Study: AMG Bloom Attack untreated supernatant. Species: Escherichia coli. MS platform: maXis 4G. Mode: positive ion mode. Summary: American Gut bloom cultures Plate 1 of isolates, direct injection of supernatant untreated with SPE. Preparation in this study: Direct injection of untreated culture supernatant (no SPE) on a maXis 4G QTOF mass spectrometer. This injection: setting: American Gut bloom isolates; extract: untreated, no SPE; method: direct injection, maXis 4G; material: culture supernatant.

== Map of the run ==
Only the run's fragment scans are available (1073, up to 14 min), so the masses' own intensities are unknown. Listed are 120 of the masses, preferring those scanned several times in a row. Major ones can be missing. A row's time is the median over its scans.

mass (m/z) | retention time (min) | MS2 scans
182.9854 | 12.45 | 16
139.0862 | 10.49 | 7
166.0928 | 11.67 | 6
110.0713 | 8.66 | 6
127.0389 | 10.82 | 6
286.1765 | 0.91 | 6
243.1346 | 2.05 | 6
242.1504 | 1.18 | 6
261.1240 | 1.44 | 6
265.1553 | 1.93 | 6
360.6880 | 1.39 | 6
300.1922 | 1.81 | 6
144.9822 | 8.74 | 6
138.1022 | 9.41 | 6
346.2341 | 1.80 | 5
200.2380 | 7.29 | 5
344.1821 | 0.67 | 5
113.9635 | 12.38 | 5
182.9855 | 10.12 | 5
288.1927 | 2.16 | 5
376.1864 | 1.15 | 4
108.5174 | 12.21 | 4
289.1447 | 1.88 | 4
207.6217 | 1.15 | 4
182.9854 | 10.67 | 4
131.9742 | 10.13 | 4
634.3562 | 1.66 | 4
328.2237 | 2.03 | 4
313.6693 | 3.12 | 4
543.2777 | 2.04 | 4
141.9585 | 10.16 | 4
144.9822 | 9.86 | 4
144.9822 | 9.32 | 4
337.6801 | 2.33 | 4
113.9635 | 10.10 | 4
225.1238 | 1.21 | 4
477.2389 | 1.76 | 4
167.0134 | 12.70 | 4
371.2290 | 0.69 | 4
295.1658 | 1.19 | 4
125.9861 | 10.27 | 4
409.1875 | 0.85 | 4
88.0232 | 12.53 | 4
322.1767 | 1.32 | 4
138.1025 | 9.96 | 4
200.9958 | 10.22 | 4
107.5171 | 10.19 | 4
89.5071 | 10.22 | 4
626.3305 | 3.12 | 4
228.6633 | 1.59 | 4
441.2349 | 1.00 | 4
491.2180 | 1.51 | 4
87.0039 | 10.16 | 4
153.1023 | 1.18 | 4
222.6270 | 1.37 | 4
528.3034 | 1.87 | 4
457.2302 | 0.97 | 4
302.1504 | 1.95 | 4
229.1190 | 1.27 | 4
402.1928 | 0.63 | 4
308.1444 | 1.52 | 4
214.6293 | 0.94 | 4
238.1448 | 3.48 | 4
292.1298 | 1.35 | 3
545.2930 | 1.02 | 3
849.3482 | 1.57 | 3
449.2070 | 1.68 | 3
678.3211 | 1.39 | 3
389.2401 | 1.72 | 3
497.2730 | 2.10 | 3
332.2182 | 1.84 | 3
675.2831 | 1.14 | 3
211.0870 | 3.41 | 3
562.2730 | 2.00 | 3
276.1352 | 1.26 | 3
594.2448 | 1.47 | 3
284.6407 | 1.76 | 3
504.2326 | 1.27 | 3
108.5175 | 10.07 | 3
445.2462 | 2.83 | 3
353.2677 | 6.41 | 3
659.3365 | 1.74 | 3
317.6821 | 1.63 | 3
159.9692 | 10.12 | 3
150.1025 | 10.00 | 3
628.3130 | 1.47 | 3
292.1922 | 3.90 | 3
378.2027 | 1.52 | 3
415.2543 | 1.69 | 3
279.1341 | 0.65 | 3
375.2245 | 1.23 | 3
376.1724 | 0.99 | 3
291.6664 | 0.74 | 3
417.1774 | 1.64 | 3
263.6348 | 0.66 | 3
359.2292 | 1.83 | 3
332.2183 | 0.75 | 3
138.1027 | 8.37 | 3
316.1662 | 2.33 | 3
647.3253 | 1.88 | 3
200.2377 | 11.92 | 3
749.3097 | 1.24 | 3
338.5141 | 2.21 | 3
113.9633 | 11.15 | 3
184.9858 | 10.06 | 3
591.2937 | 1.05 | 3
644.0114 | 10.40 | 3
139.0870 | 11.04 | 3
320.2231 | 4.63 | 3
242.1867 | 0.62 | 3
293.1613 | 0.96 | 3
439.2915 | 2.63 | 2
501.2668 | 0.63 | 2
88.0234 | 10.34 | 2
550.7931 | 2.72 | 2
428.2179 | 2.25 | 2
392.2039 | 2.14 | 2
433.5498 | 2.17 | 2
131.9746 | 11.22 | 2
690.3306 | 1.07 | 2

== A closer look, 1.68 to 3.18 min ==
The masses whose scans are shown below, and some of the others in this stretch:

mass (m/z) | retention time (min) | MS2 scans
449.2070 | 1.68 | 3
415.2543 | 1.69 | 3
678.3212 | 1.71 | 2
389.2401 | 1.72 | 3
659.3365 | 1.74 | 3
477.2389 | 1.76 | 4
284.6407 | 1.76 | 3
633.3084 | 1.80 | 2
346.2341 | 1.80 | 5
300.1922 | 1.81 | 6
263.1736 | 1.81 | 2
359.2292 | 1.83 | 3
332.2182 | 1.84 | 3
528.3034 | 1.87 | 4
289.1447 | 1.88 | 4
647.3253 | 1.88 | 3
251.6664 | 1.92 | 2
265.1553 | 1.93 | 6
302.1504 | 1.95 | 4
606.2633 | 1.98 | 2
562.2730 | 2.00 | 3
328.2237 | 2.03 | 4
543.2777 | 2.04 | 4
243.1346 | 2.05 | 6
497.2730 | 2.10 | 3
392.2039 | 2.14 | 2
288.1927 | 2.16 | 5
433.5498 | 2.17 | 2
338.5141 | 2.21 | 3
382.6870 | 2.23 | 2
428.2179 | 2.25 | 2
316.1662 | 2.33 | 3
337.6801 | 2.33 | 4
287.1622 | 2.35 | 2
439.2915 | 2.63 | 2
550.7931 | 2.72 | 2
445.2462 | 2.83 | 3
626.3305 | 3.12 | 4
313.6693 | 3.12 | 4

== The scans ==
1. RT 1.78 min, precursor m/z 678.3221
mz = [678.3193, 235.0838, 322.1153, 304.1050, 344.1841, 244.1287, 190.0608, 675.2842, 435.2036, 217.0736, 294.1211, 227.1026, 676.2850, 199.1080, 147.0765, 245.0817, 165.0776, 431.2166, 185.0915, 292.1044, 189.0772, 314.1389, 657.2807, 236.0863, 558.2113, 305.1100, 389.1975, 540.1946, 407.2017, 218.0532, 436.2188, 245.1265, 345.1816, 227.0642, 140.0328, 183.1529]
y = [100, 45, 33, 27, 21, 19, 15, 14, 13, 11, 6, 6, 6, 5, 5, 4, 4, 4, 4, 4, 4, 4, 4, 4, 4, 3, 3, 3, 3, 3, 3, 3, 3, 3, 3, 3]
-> Best ion formula, uncertain: C29H44N9O10+. A better scan would help confirm this.
Peak assignments:
  m/z 147.0765 C5H11N2O3+
  m/z 165.0776 C7H9N4O+
  m/z 185.0915 C8H13N2O3+
  m/z 189.0772 C9H9N4O+
  m/z 190.0608 C9H8N3O2+
  m/z 199.1080 C9H15N2O3+
  m/z 217.0736 C12H11NO3+•
  m/z 244.1287 C10H18N3O4+
  m/z 245.0817 C15H9N4+
  m/z 294.1211 C13H12N9+
  m/z 304.1050 C14H10N9+
  m/z 344.1841 C20H26NO4+
  m/z 431.2166 C23H31N2O6+
  m/z 678.3193 C29H44N9O10+ (precursor)

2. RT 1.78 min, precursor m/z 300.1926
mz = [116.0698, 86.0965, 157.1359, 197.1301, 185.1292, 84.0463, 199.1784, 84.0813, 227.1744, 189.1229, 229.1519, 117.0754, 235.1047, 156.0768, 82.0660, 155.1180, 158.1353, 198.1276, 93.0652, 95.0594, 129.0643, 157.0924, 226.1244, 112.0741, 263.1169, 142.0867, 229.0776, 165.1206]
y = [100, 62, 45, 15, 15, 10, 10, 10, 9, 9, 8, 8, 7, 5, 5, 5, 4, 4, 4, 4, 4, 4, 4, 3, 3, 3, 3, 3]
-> C14H26N3O4+; most likely C14H25N3O4 as [M+H]+. No structure assigned. A better scan would help confirm this.
Candidates for C14H25N3O4 [M+H]+, with the chance of each:
  Leu-Ala-Pro, CC(C)CC(N)C(=O)NC(C)C(=O)N1CCCC1C(=O)O (0.17)
  Ala-Ile-Pro, CCC(C)C(NC(=O)C(C)N)C(=O)N1CCCC1C(=O)O (0.14)
  Ile-Ala-Pro, CCC(C)C(N)C(=O)NC(C)C(=O)N1CCCC1C(=O)O (0.09)
  Ala-Leu-Pro, CC(C)CC(NC(=O)C(C)N)C(=O)N1CCCC1C(=O)O (0.08)
  other (0.52)
Peak assignments:
  m/z 84.0813 C5H10N+
  m/z 86.0965 C5H12N+
  m/z 116.0698 C5H10NO2+ loss of C9H16N2O2
  m/z 155.1180 C8H15N2O+ loss of C6H11NO3
  m/z 156.0768 C6H10N3O2+ loss of C8H16O2
  m/z 189.1229 C8H17N2O3+ loss of C6H9NO
  m/z 227.1744 C12H23N2O2+ loss of C2H3NO2

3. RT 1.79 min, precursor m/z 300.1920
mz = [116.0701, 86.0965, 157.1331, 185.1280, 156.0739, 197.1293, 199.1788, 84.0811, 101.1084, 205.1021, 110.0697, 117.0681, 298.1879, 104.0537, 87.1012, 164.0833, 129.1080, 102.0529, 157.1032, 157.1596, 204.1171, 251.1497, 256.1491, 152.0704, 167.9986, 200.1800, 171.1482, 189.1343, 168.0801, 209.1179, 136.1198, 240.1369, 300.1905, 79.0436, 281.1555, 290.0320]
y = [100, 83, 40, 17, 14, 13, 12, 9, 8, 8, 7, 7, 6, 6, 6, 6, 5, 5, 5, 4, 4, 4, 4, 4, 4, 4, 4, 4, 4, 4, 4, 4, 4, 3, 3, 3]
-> C14H26N3O4+; most likely C14H25N3O4 as [M+H]+. No structure assigned. Likely class: Carboxylic acids and derivatives.
Candidates for C14H25N3O4 [M+H]+, with the chance of each:
  Leu-Ala-Pro, CC(C)CC(N)C(=O)NC(C)C(=O)N1CCCC1C(=O)O (0.19)
  Ala-Ile-Pro, CCC(C)C(NC(=O)C(C)N)C(=O)N1CCCC1C(=O)O (0.16)
  Ile-Ala-Pro, CCC(C)C(N)C(=O)NC(C)C(=O)N1CCCC1C(=O)O (0.10)
  Ala-Leu-Pro, CC(C)CC(NC(=O)C(C)N)C(=O)N1CCCC1C(=O)O (0.09)
  other (0.46)
Peak assignments:
  m/z 84.0811 C5H10N+
  m/z 86.0965 C5H12N+
  m/z 116.0701 C5H10NO2+ loss of C9H16N2O2
  m/z 152.0704 C8H10NO2+ loss of C6H16N2O2
  m/z 157.1331 C8H17N2O+ loss of C6H9NO3
  m/z 185.1280 C9H17N2O2+ loss of C5H9NO2

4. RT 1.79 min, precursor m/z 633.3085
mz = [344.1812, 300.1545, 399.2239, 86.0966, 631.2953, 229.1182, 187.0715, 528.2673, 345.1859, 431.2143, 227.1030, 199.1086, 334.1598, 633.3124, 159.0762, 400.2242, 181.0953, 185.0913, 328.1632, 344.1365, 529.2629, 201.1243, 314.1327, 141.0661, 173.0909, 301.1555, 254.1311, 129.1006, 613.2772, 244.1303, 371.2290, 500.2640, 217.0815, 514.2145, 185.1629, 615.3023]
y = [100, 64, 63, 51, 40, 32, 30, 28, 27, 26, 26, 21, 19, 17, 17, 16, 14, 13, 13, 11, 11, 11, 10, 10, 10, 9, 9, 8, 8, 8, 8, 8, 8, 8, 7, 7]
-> Best ion formula, uncertain: C26H45N6O12+.
Peak assignments:
  m/z 86.0966 C5H12N+
  m/z 141.0661 C6H9N2O2+
  m/z 159.0762 C6H11N2O3+
  m/z 173.0909 C7H13N2O3+
  m/z 181.0953 C7H11N5O+•
  m/z 185.0913 C8H13N2O3+
  m/z 217.0815 C8H13N2O5+
  m/z 300.1545 C13H22N3O5+
  m/z 344.1812 C15H26N3O6+
  m/z 371.2290 C17H31N4O5+
  m/z 399.2239 C18H31N4O6+
  m/z 514.2145 C21H32N5O10+ loss of C5H13NO2
  m/z 633.3124 C26H45N6O12+ (precursor)

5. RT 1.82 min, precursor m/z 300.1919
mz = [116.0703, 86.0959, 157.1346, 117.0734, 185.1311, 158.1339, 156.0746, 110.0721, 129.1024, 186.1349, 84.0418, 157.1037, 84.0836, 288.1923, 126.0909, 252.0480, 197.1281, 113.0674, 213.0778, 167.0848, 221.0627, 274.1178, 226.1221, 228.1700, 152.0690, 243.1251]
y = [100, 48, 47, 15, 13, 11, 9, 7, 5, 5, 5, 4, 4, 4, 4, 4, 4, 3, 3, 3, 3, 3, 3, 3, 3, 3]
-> C14H26N3O4+; most likely C14H25N3O4 as [M+H]+. No structure assigned. A better scan would help confirm this.
Candidates for C14H25N3O4 [M+H]+, with the chance of each:
  Leu-Ala-Pro, CC(C)CC(N)C(=O)NC(C)C(=O)N1CCCC1C(=O)O (0.17)
  Ala-Ile-Pro, CCC(C)C(NC(=O)C(C)N)C(=O)N1CCCC1C(=O)O (0.14)
  Ile-Ala-Pro, CCC(C)C(N)C(=O)NC(C)C(=O)N1CCCC1C(=O)O (0.09)
  Ala-Leu-Pro, CC(C)CC(NC(=O)C(C)N)C(=O)N1CCCC1C(=O)O (0.08)
  other (0.52)
Peak assignments:
  m/z 86.0959 C5H12N+
  m/z 116.0703 C5H10NO2+ loss of C9H16N2O2
  m/z 129.1024 C6H13N2O+ loss of C8H13NO3

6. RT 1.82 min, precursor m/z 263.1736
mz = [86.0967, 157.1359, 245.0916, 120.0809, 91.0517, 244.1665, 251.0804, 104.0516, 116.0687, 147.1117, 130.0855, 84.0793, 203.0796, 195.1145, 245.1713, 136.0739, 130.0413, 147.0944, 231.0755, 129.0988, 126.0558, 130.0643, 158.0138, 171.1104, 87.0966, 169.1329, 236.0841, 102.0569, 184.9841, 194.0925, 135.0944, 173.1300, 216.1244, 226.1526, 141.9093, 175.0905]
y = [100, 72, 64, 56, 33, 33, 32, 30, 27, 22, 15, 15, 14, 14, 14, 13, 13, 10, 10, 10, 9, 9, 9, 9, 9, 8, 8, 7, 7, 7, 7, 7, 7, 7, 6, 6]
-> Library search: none. No confident formula. Small ions: 130.0643 C9H8N+, 120.0809 C8H10N+, 86.0967 C5H12N+. Often a marker: 120.0809 (phenylalanine immonium), 86.0967 (leucine or isoleucine immonium); isomers are possible.

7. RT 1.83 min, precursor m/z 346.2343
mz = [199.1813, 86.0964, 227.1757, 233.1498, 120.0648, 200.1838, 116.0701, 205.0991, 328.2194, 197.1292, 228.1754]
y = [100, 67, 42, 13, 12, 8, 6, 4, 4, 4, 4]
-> C16H32N3O5+; most likely C16H31N3O5 as [M+H]+. No structure assigned. A better scan would help confirm this.
Candidates for C16H31N3O5 [M+H]+, with the chance of each:
  Ile-Ile-Thr, CCC(C)C(N)C(=O)NC(C(=O)NC(C(=O)O)C(C)O)C(C)CC (0.06)
  CCC(C)C(N)C(=O)NC(C(=O)NC(CCO)C(=O)O)C(C)CC (in silico) (0.04)
  Leu-Leu-Thr, CC(C)CC(N)C(=O)NC(CC(C)C)C(=O)NC(C(=O)O)C(C)O (0.03)
  Leu-Ile-Thr, CCC(C)C(NC(=O)C(N)CC(C)C)C(=O)NC(C(=O)O)C(C)O (0.03)
  other (0.84)
Peak assignments:
  m/z 86.0964 C5H12N+
  m/z 116.0701 C5H10NO2+
  m/z 120.0648 C4H10NO3+
  m/z 227.1757 C12H23N2O2+ loss of C4H9NO3
  m/z 233.1498 C10H21N2O4+ loss of C6H11NO

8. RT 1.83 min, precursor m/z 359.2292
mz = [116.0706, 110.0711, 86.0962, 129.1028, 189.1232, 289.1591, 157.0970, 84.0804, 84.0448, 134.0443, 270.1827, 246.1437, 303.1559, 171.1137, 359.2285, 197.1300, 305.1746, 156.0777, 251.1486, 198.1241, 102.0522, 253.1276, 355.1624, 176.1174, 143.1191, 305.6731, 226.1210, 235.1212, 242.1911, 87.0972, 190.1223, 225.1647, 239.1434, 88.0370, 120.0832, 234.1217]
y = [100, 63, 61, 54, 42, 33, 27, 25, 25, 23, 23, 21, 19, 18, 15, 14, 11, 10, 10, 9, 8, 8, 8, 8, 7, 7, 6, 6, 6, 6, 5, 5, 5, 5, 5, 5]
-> C16H31N4O5+; most likely C16H30N4O5 as [M+H]+. No structure assigned. A better scan would help confirm this.
Peak assignments:
  m/z 84.0448 C4H6NO+
  m/z 84.0804 C5H10N+
  m/z 86.0962 C5H12N+
  m/z 110.0711 C5H8N3+
  m/z 116.0706 C5H10NO2+
  m/z 129.1028 C6H13N2O+
  m/z 134.0443 C4H8NO4+
  m/z 157.0970 C7H13N2O2+
  m/z 176.1174 C10H14N3+
  m/z 189.1232 C8H17N2O3+ loss of C8H14N2O2
  m/z 190.1223 C12H16NO+
  m/z 198.1241 C9H16N3O2+ loss of C7H15NO3
  m/z 246.1437 C10H20N3O4+ loss of C6H11NO
  m/z 359.2285 C16H31N4O5+ (precursor)

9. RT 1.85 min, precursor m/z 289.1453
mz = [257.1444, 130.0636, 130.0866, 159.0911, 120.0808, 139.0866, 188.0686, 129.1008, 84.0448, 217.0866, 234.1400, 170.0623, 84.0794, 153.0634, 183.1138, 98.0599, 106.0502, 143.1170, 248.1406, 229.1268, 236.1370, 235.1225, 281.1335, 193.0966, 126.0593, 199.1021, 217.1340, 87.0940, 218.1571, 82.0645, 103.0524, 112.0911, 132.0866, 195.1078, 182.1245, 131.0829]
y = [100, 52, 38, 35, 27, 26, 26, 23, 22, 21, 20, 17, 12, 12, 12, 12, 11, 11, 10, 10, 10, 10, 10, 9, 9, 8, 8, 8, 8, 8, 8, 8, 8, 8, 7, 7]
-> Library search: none. No confident formula. Small ions: 159.0911 C10H11N2+, 120.0808 C8H10N+, 84.0448 C4H6NO+, 82.0645 C5H8N+. Often a marker: 159.0911 (tryptophan immonium), 120.0808 (phenylalanine immonium), 84.0448 (glutamate or glutamine fragment); isomers are possible.

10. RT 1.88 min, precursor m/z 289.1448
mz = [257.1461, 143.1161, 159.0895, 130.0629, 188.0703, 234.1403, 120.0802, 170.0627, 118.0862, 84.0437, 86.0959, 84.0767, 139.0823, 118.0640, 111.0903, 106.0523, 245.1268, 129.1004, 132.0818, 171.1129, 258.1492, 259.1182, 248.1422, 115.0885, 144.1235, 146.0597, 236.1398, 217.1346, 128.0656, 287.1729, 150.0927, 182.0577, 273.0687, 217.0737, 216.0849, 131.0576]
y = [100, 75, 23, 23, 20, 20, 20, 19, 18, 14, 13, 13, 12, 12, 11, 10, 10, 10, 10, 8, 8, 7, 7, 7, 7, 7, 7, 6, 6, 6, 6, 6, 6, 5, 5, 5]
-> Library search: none. No confident formula. Small ions: 144.1235 C5H14N5+, 120.0802 C8H10N+, 86.0959 C5H12N+, 84.0437 C4H6NO+. Often a marker: 120.0802 (phenylalanine immonium); isomers are possible.

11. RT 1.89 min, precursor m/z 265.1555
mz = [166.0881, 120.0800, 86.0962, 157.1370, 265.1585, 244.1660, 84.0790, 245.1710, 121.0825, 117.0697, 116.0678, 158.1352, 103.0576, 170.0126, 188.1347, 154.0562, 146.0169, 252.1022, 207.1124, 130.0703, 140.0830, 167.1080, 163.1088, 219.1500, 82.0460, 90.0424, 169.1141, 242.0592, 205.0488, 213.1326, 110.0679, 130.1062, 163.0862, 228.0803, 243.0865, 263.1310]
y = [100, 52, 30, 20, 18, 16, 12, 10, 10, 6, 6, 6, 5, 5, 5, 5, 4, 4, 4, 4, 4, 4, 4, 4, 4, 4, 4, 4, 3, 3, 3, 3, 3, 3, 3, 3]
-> Best ion formula, uncertain: C14H21N2O3+. Some main peaks are unassigned, so the spectrum may be mixed.

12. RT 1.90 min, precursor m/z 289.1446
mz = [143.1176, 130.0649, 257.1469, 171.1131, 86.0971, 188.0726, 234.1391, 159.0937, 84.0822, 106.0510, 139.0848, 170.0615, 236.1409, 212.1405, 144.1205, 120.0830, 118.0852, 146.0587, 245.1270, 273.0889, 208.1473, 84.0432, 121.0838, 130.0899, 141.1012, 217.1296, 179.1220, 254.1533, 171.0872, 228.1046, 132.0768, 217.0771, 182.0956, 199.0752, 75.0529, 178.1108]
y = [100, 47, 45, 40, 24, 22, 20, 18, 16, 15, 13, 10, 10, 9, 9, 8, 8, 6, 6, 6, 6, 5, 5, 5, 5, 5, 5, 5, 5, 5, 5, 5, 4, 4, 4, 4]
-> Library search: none. No confident formula. Small ions: 130.0649 C9H8N+. Often a marker: 130.0649 (indole methylene); isomers are possible.

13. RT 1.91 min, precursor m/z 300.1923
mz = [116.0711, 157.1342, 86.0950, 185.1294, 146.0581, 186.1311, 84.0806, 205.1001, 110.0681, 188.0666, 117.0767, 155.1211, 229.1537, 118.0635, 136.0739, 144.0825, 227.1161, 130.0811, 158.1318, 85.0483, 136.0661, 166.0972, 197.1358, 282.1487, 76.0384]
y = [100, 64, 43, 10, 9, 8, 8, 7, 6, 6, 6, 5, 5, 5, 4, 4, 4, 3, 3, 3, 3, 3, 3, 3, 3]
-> C14H26N3O4+; most likely C14H25N3O4 as [M+H]+. No structure assigned. A better scan would help confirm this.
Candidates for C14H25N3O4 [M+H]+, with the chance of each:
  Leu-Ala-Pro, CC(C)CC(N)C(=O)NC(C)C(=O)N1CCCC1C(=O)O (0.12)
  Ala-Leu-Pro, CC(C)CC(NC(=O)C(C)N)C(=O)N1CCCC1C(=O)O (0.09)
  Ala-Ile-Pro, CCC(C)C(NC(=O)C(C)N)C(=O)N1CCCC1C(=O)O (0.09)
  Ile-Ala-Pro, CCC(C)C(N)C(=O)NC(C)C(=O)N1CCCC1C(=O)O (0.08)
  other (0.62)
Peak assignments:
  m/z 84.0806 C5H10N+
  m/z 116.0711 C5H10NO2+ loss of C9H16N2O2
  m/z 157.1342 C8H17N2O+ loss of C6H9NO3
  m/z 188.0666 C6H10N3O4+ loss of C8H16
  m/z 229.1537 C11H21N2O3+ loss of C3H5NO

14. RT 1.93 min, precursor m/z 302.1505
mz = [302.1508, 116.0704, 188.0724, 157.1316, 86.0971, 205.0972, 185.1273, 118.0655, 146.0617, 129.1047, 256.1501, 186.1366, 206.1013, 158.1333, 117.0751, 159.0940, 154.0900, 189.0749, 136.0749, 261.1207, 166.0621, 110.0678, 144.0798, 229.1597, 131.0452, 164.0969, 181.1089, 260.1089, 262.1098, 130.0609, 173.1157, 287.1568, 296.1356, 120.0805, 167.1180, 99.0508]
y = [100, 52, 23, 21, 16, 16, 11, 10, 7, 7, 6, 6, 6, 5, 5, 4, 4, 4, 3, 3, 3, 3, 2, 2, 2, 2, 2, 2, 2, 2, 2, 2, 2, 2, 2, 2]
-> [M+H]+ of C16H19N3O3; probably prolyltryptophan, O=C(O)C(Cc1c[nH]c2ccccc12)NC(=O)C1CCCN1 or a near isomer. A better scan would help confirm this.
Peak assignments:
  m/z 86.0971 C5H12N+
  m/z 116.0704 C5H10NO2+ loss of C11H10N2O
  m/z 118.0655 C8H8N+ loss of C8H12N2O3
  m/z 130.0609 C4H8N3O2+ loss of C12H12O
  m/z 131.0452 C4H7N2O3+ loss of C12H13N
  m/z 136.0749 C8H10NO+ loss of C8H10N2O2
  m/z 144.0798 C10H10N+ loss of C6H10N2O3
  m/z 205.0972 C11H13N2O2+ loss of C5H7NO
  m/z 302.1508 C16H20N3O3+ (precursor)

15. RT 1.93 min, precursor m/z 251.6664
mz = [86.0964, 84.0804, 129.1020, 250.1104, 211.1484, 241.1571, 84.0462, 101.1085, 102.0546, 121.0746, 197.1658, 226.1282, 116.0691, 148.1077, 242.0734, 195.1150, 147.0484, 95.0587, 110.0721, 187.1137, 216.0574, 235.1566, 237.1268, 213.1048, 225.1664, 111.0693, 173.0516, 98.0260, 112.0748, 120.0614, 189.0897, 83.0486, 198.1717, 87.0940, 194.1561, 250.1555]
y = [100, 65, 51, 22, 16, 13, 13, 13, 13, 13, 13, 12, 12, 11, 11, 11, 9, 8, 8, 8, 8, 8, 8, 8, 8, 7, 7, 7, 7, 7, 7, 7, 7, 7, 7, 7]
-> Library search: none. No confident formula.

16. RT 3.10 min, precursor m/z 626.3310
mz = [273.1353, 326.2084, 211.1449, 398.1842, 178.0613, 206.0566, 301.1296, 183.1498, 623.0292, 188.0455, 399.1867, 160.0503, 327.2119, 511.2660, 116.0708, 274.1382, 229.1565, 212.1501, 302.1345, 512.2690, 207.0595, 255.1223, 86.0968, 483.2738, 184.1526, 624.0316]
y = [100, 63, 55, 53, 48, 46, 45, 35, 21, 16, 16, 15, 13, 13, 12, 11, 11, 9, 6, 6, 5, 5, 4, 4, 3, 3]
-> C31H44N7O7+; most likely C31H43N7O7 as [M+H]+. No structure assigned.
Peak assignments:
  m/z 86.0968 C5H12N+
  m/z 116.0708 C5H10NO2+
  m/z 160.0503 C8H6N3O+
  m/z 178.0613 C8H8N3O2+
  m/z 188.0455 C9H6N3O2+
  m/z 229.1565 C14H19N3+•
  m/z 255.1223 C13H19O5+
  m/z 301.1296 C15H17N4O3+
  m/z 326.2084 C17H24N7+
  m/z 398.1842 C22H26N2O5+•

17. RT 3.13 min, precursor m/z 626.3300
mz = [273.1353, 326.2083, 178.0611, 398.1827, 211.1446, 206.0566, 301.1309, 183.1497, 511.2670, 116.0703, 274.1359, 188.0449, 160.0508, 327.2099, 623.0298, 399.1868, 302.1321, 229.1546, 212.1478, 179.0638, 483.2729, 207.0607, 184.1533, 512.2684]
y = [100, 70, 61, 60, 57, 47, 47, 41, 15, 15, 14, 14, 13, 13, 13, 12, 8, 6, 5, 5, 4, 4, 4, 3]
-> C31H44N7O7+; most likely C31H43N7O7 as [M+H]+. No structure assigned.
Peak assignments:
  m/z 116.0703 C5H10NO2+
  m/z 160.0508 C8H6N3O+
  m/z 178.0611 C8H8N3O2+
  m/z 183.1497 C10H19N2O+
  m/z 188.0449 C9H6N3O2+
  m/z 211.1446 C11H19N2O2+
  m/z 229.1546 C11H21N2O3+

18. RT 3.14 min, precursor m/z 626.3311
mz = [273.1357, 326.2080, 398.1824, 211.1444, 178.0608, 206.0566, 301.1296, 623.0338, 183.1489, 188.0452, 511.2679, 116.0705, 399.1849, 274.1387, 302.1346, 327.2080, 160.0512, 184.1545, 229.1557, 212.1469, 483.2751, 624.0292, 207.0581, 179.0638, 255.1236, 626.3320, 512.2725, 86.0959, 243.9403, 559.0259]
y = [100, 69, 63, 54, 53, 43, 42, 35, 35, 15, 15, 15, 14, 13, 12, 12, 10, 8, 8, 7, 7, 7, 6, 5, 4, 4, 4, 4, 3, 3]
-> C31H44N7O7+; most likely C31H43N7O7 as [M+H]+. No structure assigned. Likely class: Carboxylic acids and derivatives.
Peak assignments:
  m/z 116.0705 C5H10NO2+
  m/z 178.0608 C8H8N3O2+
  m/z 183.1489 C10H19N2O+
  m/z 188.0452 C9H6N3O2+
  m/z 211.1444 C11H19N2O2+
  m/z 255.1236 C14H15N4O+
  m/z 273.1357 C16H19NO3+•
  m/z 301.1296 C15H17N4O3+
  m/z 398.1824 C20H24N5O4+
  m/z 626.3320 C31H44N7O7+ (precursor)

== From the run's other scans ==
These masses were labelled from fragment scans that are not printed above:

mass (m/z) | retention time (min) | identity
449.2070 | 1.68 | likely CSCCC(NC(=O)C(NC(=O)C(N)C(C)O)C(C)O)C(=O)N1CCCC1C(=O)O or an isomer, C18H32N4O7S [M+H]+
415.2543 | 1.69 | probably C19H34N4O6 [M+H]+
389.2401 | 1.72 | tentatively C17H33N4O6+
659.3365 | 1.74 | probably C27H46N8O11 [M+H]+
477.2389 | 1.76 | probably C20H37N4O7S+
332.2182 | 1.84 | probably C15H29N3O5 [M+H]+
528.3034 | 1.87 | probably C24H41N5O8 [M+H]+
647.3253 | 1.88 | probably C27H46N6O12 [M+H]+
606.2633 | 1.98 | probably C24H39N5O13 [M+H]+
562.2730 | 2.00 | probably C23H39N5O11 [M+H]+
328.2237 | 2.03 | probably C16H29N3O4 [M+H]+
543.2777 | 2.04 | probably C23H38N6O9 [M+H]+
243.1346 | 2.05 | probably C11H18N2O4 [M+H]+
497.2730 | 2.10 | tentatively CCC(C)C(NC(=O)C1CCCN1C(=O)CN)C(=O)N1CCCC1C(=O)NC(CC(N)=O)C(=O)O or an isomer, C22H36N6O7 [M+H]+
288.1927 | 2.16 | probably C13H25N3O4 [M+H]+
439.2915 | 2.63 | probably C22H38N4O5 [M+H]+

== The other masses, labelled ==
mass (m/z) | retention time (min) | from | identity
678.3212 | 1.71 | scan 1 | tentatively C29H44N9O10+
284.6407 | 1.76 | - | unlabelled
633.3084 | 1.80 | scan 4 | tentatively C26H45N6O12+
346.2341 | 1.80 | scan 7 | probably C16H31N3O5 [M+H]+
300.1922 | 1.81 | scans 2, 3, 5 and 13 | probably C14H25N3O4 [M+H]+
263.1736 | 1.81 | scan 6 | unlabelled
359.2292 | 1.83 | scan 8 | probably C16H30N4O5 [M+H]+
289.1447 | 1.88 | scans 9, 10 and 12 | unlabelled
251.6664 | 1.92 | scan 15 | unlabelled
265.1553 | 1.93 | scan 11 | tentatively C14H21N2O3+ (the spectrum may be mixed)
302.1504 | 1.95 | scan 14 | likely prolyltryptophan or an isomer, C16H19N3O3 [M+H]+
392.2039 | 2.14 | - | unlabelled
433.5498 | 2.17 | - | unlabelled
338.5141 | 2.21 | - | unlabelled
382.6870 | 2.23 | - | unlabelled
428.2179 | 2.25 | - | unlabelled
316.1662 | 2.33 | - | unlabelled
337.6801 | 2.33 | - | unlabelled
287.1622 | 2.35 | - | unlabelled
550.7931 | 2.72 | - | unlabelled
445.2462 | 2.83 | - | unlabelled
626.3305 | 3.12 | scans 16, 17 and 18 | probably C31H43N7O7 [M+H]+
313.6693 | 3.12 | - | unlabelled